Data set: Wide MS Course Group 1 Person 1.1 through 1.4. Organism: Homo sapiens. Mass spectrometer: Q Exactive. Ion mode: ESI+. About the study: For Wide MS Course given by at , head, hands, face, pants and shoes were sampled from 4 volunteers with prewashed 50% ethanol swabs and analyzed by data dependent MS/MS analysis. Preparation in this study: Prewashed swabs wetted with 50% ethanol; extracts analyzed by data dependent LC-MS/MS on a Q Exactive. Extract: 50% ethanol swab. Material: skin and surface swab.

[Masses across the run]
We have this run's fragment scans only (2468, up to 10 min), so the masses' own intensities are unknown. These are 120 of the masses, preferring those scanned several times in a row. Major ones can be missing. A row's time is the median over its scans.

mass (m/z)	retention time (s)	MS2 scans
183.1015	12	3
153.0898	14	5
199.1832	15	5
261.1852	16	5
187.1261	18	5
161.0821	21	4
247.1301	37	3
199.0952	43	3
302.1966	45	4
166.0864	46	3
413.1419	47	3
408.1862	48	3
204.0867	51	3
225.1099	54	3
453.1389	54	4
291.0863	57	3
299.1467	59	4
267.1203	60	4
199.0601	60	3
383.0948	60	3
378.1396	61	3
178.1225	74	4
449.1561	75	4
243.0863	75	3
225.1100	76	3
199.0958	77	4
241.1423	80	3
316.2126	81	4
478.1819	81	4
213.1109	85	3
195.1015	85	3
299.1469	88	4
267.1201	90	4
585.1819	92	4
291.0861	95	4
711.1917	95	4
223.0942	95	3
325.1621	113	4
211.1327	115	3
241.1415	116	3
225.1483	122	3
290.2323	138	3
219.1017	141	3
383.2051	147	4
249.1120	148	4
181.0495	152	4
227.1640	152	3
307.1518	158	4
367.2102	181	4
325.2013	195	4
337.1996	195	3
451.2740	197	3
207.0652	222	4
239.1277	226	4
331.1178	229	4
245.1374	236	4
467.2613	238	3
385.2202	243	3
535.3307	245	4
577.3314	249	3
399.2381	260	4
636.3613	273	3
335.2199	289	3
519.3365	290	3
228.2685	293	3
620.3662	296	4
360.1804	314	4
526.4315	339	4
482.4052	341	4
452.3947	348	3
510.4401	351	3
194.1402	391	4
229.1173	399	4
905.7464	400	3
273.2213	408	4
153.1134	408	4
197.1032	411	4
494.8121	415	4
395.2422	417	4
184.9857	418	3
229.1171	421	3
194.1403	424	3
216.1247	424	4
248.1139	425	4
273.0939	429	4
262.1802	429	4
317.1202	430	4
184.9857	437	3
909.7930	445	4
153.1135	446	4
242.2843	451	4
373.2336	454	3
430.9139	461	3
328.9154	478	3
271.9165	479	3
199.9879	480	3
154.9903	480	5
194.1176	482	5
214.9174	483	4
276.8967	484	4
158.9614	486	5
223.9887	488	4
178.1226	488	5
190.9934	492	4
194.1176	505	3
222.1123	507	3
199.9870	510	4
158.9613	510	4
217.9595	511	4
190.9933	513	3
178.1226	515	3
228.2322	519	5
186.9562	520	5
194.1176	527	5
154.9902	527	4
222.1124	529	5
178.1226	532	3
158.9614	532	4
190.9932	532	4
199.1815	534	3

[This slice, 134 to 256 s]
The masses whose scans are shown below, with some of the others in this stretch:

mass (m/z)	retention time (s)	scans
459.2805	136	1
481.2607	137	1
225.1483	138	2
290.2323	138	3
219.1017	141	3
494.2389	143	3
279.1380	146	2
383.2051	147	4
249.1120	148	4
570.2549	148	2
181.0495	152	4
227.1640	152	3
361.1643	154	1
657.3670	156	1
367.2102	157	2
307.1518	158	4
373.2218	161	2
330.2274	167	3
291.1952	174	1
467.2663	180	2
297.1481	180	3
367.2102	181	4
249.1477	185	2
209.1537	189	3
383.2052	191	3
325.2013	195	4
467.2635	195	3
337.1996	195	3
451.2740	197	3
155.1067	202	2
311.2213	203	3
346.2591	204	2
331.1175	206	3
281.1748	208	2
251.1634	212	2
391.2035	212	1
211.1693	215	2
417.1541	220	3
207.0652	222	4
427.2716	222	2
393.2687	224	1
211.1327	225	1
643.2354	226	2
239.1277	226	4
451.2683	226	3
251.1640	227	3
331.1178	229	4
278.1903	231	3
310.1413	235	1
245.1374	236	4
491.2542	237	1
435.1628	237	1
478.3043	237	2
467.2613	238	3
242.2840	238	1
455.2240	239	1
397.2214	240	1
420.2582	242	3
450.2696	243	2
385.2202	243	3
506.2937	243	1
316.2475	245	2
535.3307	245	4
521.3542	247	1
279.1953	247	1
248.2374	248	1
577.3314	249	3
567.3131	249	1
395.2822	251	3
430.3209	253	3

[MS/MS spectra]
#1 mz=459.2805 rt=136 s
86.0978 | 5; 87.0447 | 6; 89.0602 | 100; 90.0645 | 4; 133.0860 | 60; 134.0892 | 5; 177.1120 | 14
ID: C20H42O11, seen as [M+H]+; assigned to decaethylene glycol, OCCOCCOCCOCCOCCOCCOCCOCCOCCOCCO. Confidence 0.90. Class: Organooxygen compounds.
Structure candidates for C20H42O11 [M+H]+, most likely first: decaethylene glycol, OCCOCCOCCOCCOCCOCCOCCOCCOCCOCCO 0.90; not listed 0.10
Fragment ions: 87.0447: C4H7O2+; 89.0602: C4H9O2+ from *CCOCCO; 133.0860: C6H13O3+ from *CCOCCOCCO; 177.1120: C8H17O4+ from *CCOCCOCCOCCO

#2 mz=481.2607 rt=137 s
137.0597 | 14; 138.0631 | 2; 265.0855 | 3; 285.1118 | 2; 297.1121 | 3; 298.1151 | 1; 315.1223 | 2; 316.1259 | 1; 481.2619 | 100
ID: Elutes with scan 1, and together they fit one molecule, C20H42O11, as [M+H]+ there and [M+Na]+ here. [M+Na]+ of C20H42O11; best candidate, uncertain: decaethylene glycol, OCCOCCOCCOCCOCCOCCOCCOCCOCCOCCO. Another ion of the same compound would help confirm this. Confidence 0.53.
Fragment ions: 137.0597: C8H9O2+; 481.2619: precursor

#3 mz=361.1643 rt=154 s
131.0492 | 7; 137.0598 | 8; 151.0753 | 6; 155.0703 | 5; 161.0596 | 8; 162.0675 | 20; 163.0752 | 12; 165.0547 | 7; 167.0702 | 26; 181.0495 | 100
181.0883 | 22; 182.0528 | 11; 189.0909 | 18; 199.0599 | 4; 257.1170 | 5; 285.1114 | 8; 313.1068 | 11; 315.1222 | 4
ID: Likely formula C20H24O6 ([M+H]+, ion C20H25O6+). Confidence 0.73.
Fragment ions: 131.0492: C9H7O+; 137.0598: C8H9O2+; 151.0753: C9H11O2+; 155.0703: C8H11O3+; 161.0596: C10H9O2+; 162.0675: C10H10O2+•; 163.0752: C10H11O2+; 165.0547: C9H9O3+; 167.0702: C9H11O3+; 181.0495: C9H9O4+; 189.0909: C12H13O2+; 199.0599: C9H11O5+; 257.1170: C16H17O3+; 285.1114: C17H17O4+; 313.1068: C18H17O5+; 315.1222: C18H19O5+

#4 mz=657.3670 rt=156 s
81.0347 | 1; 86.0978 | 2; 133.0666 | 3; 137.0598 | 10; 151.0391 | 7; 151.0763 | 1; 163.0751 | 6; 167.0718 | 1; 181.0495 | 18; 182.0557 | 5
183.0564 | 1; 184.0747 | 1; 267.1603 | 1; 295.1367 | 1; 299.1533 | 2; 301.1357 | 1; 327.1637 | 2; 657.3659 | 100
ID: [M+Na]+ of C28H58O15, probably HO-PEG14-OH, OCCOCCOCCOCCOCCOCCOCCOCCOCCOCCOCCOCCOCCOCCO. Confidence 0.76. Class: Organooxygen compounds. Another ion of the same compound would help confirm this.
Fragment ions: 137.0598: C8H9O2+; 151.0391: C8H7O3+; 151.0763: C9H11O2+; 163.0751: C10H11O2+; 181.0495: C9H9O4+; 267.1603: C15H23O4+; 327.1637: C13H27O9+; 657.3659: precursor

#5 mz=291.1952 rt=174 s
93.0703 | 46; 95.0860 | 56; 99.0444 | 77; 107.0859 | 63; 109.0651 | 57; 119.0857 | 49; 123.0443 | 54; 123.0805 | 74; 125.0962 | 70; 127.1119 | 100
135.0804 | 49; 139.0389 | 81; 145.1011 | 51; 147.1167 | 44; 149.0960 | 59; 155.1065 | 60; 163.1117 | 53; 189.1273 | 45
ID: Candidate ion formulas, none certain: C18H27O3+, score 0.88. Assuming C18H27O3+: peaks explained: 189.1273 C13H17O+, 163.1117 C11H15O+, 155.1065 C9H15O2+, 149.0960 C10H13O+, 147.1167 C11H15+, 145.1011 C11H13+, 139.0389 C7H7O3+, 127.1119 C8H15O+, 123.0443 C7H7O2+, 119.0857 C9H11+, 109.0651 C7H9O+, 107.0859 C8H11+, 99.0444 C5H7O2+, 95.0860 C7H11+, 93.0703 C7H9+. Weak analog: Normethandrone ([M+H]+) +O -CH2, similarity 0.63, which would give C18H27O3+.

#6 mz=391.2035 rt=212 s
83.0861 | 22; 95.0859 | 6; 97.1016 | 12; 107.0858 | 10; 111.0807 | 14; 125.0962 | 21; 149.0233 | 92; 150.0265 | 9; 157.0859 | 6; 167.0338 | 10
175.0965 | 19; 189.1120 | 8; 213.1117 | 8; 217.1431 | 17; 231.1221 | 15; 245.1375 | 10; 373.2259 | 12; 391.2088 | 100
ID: Low-mass fragments fit 157.0859 C8H13O3+, 111.0807 C7H11O+, 107.0858 C8H11+, 97.1016 C7H13+, 95.0859 C7H11+, 83.0861 C6H11+.

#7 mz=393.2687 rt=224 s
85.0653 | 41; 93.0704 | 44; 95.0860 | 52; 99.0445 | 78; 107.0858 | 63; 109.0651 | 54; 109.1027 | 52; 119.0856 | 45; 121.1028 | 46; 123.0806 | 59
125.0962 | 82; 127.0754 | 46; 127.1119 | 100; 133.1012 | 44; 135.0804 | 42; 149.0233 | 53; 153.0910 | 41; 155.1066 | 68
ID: Low-mass fragments fit 133.1012 C10H13+, 127.1119 C8H15O+, 127.0754 C7H11O2+, 119.0856 C9H11+, 109.0651 C7H9O+, 107.0858 C8H11+, 99.0445 C5H7O2+, 95.0860 C7H11+, 93.0704 C7H9+, 85.0653 C5H9O+. Candidate ion formulas, none certain: C20H41O5S+, score 0.19.

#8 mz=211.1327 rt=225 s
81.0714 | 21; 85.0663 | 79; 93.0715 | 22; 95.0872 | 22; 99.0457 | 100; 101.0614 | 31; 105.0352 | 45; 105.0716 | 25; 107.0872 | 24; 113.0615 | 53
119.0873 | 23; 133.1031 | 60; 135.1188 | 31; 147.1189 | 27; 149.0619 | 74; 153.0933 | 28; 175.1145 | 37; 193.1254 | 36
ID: The ion is C12H19O3+. This scan alone may not settle the call. Much of the strong signal is not assigned to this ion.

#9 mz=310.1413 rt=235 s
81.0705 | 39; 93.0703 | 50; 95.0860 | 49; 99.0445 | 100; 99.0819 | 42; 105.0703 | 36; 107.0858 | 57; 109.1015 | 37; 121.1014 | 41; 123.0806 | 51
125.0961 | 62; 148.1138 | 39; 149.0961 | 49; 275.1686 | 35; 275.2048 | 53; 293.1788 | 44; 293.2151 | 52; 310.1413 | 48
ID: Low-mass fragments fit 149.0961 C10H13O+, 121.1014 C9H13+, 109.1015 C8H13+, 107.0858 C8H11+, 105.0703 C8H9+, 99.0445 C5H7O2+, 95.0860 C7H11+, 93.0703 C7H9+, 81.0705 C6H9+.

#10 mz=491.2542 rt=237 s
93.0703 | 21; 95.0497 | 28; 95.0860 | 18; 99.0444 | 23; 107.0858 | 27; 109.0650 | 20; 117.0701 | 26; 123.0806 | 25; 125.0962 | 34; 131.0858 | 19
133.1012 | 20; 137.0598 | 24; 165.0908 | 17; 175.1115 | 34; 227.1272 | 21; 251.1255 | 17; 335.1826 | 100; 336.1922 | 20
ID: Low-mass fragments fit 133.1012 C10H13+, 131.0858 C10H11+, 117.0701 C9H9+, 109.0650 C7H9O+, 107.0858 C8H11+, 99.0444 C5H7O2+, 95.0860 C7H11+, 95.0497 C6H7O+, 93.0703 C7H9+.

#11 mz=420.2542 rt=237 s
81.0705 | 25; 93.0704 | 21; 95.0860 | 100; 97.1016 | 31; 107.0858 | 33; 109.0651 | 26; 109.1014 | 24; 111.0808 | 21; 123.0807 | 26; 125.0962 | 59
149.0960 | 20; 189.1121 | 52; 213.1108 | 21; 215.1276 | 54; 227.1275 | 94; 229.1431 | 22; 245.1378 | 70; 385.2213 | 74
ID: Low-mass fragments fit 111.0808 C7H11O+, 109.1014 C8H13+, 109.0651 C7H9O+, 107.0858 C8H11+, 97.1016 C7H13+, 95.0860 C7H11+, 93.0704 C7H9+, 81.0705 C6H9+.

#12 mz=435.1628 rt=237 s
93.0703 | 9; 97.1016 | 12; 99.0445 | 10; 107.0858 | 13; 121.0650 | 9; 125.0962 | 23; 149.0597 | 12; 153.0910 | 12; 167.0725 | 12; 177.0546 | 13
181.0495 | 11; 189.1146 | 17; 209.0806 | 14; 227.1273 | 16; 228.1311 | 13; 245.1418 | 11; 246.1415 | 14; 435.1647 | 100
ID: Tentative composition C22H27O9+. Another ion of the same compound would help confirm this. Confidence 0.76.
Fragment ions: 93.0703: C7H9+; 97.1016: C7H13+; 99.0445: C5H7O2+; 107.0858: C8H11+; 121.0650: C8H9O+; 149.0597: C9H9O2+; 153.0910: C9H13O2+; 177.0546: C10H9O3+; 181.0495: C9H9O4+; 209.0806: C11H13O4+; 227.1273: C12H19O4+; 246.1415: C19H18+•; 435.1647: precursor

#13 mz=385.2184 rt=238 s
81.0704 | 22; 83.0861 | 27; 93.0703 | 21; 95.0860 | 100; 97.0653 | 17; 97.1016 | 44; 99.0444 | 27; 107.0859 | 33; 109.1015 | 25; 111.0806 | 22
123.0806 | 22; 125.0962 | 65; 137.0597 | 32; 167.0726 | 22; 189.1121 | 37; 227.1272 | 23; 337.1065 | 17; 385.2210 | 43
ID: Low-mass fragments fit 111.0806 C7H11O+, 109.1015 C8H13+, 107.0859 C8H11+, 99.0444 C5H7O2+, 97.1016 C7H13+, 97.0653 C6H9O+, 95.0860 C7H11+, 93.0703 C7H9+, 83.0861 C6H11+, 81.0704 C6H9+.

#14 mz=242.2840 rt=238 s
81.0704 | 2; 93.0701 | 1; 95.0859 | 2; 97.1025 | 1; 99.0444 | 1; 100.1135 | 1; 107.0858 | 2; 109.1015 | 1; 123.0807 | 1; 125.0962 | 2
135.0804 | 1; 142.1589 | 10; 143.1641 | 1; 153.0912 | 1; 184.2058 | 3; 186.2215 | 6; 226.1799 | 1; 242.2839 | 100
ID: [M]+ of C16H36N; best candidate, uncertain: Tetrabutylammonium, CCCC[N+](CCCC)(CCCC)CCCC. Confidence 0.58. Class: Organonitrogen compounds.
Structure candidates for C16H36N [M]+, most likely first: Tetrabutylammonium, CCCC[N+](CCCC)(CCCC)CCCC 0.58; dibutyl-bis(2-methylpropyl)azanium, CCCC[N+](CCCC)(CC(C)C)CC(C)C 0.04; tributyl(2-methylpropyl)azanium, CCCC[N+](CCCC)(CCCC)CC(C)C 0.04; not listed 0.34
Fragment ions: 142.1589: C9H20N+; 184.2058: C12H26N+; 186.2215: C12H28N+; 242.2839: precursor

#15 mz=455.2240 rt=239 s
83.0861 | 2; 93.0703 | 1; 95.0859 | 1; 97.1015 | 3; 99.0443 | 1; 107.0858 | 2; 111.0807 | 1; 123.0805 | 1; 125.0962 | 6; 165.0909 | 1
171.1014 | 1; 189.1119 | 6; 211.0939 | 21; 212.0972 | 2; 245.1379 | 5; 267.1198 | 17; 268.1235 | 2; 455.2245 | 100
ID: Tentative composition C21H36NaO9+.
Fragment ions: 83.0861: C6H11+; 93.0703: C7H9+; 95.0859: C7H11+; 97.1015: C7H13+; 99.0443: C5H7O2+; 107.0858: C8H11+; 111.0807: C7H11O+; 165.0909: C10H13O2+; 171.1014: C9H15O3+; 189.1119: C9H17O4+; 211.0939: C9H16NaO4+; 245.1379: C12H21O5+; 267.1198: C12H20NaO5+; 455.2245: precursor

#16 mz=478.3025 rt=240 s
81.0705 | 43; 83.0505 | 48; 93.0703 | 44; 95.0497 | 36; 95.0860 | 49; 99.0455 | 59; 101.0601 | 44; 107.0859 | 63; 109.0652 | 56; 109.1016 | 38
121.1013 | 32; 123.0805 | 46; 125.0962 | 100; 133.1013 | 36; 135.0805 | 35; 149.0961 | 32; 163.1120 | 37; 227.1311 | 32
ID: Tentative composition C23H44NO9+. Confidence 0.58.
Fragment ions: 81.0705: C6H9+; 93.0703: C7H9+; 95.0497: C6H7O+; 95.0860: C7H11+; 101.0601: C5H9O2+; 107.0859: C8H11+; 109.0652: C7H9O+; 109.1016: C8H13+; 121.1013: C9H13+; 133.1013: C10H13+; 149.0961: C10H13O+; 163.1120: C11H15O+; 227.1311: C15H17NO+•

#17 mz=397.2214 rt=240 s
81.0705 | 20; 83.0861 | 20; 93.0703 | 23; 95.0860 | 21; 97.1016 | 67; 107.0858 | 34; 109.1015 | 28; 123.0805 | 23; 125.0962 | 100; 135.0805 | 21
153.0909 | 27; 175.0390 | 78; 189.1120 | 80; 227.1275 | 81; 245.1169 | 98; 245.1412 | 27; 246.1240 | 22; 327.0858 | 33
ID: Low-mass fragments fit 109.1015 C8H13+, 107.0858 C8H11+, 97.1016 C7H13+, 95.0860 C7H11+, 93.0703 C7H9+, 83.0861 C6H11+, 81.0705 C6H9+.

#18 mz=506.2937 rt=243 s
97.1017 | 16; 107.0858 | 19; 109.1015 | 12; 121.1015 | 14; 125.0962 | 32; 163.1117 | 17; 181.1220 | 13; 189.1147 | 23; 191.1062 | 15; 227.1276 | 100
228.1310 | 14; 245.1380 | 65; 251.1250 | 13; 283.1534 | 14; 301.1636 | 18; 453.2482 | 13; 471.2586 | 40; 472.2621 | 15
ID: Tentative composition C24H44NO10+. Confidence 0.88.
Fragment ions: 97.1017: C7H13+; 107.0858: C8H11+; 109.1015: C8H13+; 121.1015: C9H13+; 163.1117: C11H15O+; 181.1220: C11H17O2+; 189.1147: C12H15NO+•; 191.1062: C12H15O2+; 227.1276: C12H19O4+; 245.1380: C12H21O5+; 283.1534: C15H23O5+; 301.1636: C15H25O6+; 453.2482: C24H37O8+; 471.2586: C24H39O9+

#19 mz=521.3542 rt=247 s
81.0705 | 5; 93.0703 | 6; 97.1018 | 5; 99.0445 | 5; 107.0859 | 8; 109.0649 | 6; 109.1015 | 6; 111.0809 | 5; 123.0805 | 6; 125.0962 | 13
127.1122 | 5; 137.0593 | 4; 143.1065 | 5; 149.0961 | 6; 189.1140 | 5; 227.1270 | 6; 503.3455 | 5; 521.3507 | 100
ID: Precursor loses H2O to 503.3455. Low-mass fragments fit 149.0961 C10H13O+, 127.1122 C8H15O+, 111.0809 C7H11O+, 109.1015 C8H13+, 109.0649 C7H9O+, 107.0859 C8H11+, 99.0445 C5H7O2+, 97.1018 C7H13+, 93.0703 C7H9+, 81.0705 C6H9+. Candidate ion formulas, none certain: C24H49N4O8+, score 0.18.

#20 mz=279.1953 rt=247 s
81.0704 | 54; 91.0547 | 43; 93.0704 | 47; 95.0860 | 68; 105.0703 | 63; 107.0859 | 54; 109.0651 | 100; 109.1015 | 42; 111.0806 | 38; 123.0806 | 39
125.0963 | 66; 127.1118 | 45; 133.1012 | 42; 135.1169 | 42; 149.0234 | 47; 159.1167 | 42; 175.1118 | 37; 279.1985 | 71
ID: Candidate ion formulas, none certain: C17H27O3+, score 0.89. Assuming C17H27O3+: fragments: 175.1118 C12H15O+, 159.1167 C12H15+, 135.1169 C10H15+, 133.1012 C10H13+, 127.1118 C8H15O+, 111.0806 C7H11O+, 109.1015 C8H13+, 109.0651 C7H9O+, 107.0859 C8H11+, 105.0703 C8H9+, 95.0860 C7H11+, 93.0704 C7H9+, 91.0547 C7H7+, 81.0704 C6H9+. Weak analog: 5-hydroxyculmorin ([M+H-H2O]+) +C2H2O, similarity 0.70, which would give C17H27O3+.

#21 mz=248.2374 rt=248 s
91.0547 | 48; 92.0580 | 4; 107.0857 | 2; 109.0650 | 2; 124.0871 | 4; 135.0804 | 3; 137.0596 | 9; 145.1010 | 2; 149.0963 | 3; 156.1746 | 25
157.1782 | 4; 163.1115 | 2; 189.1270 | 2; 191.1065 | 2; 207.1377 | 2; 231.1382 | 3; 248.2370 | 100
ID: Likely formula C17H30N ([M]+, ion C17H30N+). Confidence 0.72. Class: Benzene and substituted derivatives.
Structure candidates for C17H30N [M]+, most likely first: Benzyl-dimethyl-octylammonium, CCCCCCCC[N+](C)(C)Cc1ccccc1 0.20; not listed 0.80
Fragment ions: 91.0547: C7H7+; 107.0857: C8H11+; 156.1746: C10H22N+; 248.2370: precursor

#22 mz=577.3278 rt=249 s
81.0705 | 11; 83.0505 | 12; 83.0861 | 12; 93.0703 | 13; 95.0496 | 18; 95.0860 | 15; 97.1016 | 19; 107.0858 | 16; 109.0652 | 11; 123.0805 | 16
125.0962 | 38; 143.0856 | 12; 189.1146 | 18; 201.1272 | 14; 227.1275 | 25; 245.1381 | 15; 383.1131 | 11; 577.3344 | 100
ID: Low-mass fragments fit 143.0856 C11H11+, 109.0652 C7H9O+, 107.0858 C8H11+, 97.1016 C7H13+, 95.0860 C7H11+, 95.0496 C6H7O+, 93.0703 C7H9+, 83.0861 C6H11+, 81.0705 C6H9+. Candidate ion formulas, none certain: C34H45N2O6+, score 0.09.

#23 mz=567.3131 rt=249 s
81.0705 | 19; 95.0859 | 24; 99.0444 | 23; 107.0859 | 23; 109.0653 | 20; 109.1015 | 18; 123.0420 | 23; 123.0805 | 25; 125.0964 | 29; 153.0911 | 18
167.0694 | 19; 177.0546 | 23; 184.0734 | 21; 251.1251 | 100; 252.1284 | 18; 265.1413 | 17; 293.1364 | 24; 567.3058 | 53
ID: Low-mass fragments fit 109.1015 C8H13+, 109.0653 C7H9O+, 107.0859 C8H11+, 99.0444 C5H7O2+, 95.0859 C7H11+, 81.0705 C6H9+.

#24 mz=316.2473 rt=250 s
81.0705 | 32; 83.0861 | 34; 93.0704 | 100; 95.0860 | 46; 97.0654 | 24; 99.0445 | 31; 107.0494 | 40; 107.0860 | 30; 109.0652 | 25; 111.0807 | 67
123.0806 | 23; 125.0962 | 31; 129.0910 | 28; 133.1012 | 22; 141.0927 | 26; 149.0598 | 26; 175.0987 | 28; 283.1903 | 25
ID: The ion is C17H34NO4+. This scan alone may not settle the call. Confidence 0.93.
Fragment ions: 81.0705: C6H9+; 83.0861: C6H11+; 93.0704: C7H9+; 95.0860: C7H11+; 97.0654: C6H9O+; 99.0445: C5H7O2+; 107.0494: C7H7O+; 107.0860: C8H11+; 109.0652: C7H9O+; 111.0807: C7H11O+; 129.0910: C7H13O2+; 133.1012: C10H13+; 149.0598: C9H9O2+

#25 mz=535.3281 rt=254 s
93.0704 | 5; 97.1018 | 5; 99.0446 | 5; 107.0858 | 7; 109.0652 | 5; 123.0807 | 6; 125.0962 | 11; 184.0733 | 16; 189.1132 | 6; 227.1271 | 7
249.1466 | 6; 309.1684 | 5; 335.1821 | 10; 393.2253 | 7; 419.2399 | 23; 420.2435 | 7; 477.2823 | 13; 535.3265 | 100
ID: Low-mass fragments fit 109.0652 C7H9O+, 107.0858 C8H11+, 99.0446 C5H7O2+, 97.1018 C7H13+, 93.0704 C7H9+.

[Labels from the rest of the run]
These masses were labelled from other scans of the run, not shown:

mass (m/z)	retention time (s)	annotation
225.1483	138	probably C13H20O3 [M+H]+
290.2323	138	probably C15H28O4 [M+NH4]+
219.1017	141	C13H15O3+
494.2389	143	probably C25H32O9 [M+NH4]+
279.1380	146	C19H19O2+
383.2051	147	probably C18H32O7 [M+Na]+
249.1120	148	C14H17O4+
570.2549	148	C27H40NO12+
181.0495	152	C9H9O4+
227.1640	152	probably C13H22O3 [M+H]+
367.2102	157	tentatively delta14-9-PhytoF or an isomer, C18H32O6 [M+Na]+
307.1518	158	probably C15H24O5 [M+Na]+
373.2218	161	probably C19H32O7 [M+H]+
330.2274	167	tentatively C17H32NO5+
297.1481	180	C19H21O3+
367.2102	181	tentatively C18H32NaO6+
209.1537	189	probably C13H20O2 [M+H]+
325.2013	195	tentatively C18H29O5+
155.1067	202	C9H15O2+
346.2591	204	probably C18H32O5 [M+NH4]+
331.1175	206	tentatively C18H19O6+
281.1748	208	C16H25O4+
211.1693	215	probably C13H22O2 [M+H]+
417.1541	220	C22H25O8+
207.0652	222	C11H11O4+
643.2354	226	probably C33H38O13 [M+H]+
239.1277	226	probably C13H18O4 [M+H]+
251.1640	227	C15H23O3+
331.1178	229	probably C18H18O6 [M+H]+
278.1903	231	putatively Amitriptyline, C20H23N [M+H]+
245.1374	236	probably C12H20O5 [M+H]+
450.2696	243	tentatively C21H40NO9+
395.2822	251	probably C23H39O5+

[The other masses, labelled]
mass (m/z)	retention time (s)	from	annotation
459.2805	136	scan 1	decaethylene glycol, C20H42O11 [M+H]+, usually a lab contaminant
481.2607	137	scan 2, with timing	probably [M+Na]+ of the molecule that gives 459.2805 (decaethylene glycol), usually a lab contaminant
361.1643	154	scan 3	probably C20H24O6 [M+H]+
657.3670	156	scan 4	likely HO-PEG14-OH, C28H58O15 [M+Na]+, usually a lab contaminant
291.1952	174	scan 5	no label
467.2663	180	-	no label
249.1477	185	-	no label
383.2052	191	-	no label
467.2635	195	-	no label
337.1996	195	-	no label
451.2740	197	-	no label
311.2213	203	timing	probably [M+H-H2O]+ of the molecule that gives 346.2591 (C18H32O5)
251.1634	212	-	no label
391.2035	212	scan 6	no label
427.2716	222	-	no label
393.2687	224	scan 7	no label
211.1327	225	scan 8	probably C12H19O3+ (the spectrum may be mixed)
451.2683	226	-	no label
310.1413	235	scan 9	no label
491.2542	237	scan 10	no label
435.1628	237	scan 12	tentatively C22H27O9+
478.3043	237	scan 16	tentatively C23H44NO9+
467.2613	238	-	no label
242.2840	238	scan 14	tentatively Tetrabutylammonium, C16H36N [M]+, usually a lab contaminant
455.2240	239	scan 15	tentatively C21H36NaO9+
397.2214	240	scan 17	no label
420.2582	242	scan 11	no label
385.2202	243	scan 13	no label
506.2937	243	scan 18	tentatively C24H44NO10+
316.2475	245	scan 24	probably C17H34NO4+
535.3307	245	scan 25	no label
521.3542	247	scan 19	no label
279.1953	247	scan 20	no label
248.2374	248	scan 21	probably C17H30N [M]+
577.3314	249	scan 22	no label
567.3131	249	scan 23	no label
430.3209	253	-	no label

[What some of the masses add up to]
- At 136 s, 2 masses probably come from one molecule, decaethylene glycol (C20H42O11), usually a lab contaminant: 459.2805 [M+H]+ and 481.2607 [M+Na]+.
- At 204 s, 2 masses probably come from one molecule, C18H32O5: 346.2591 [M+NH4]+ and 311.2213 [M+H-H2O]+.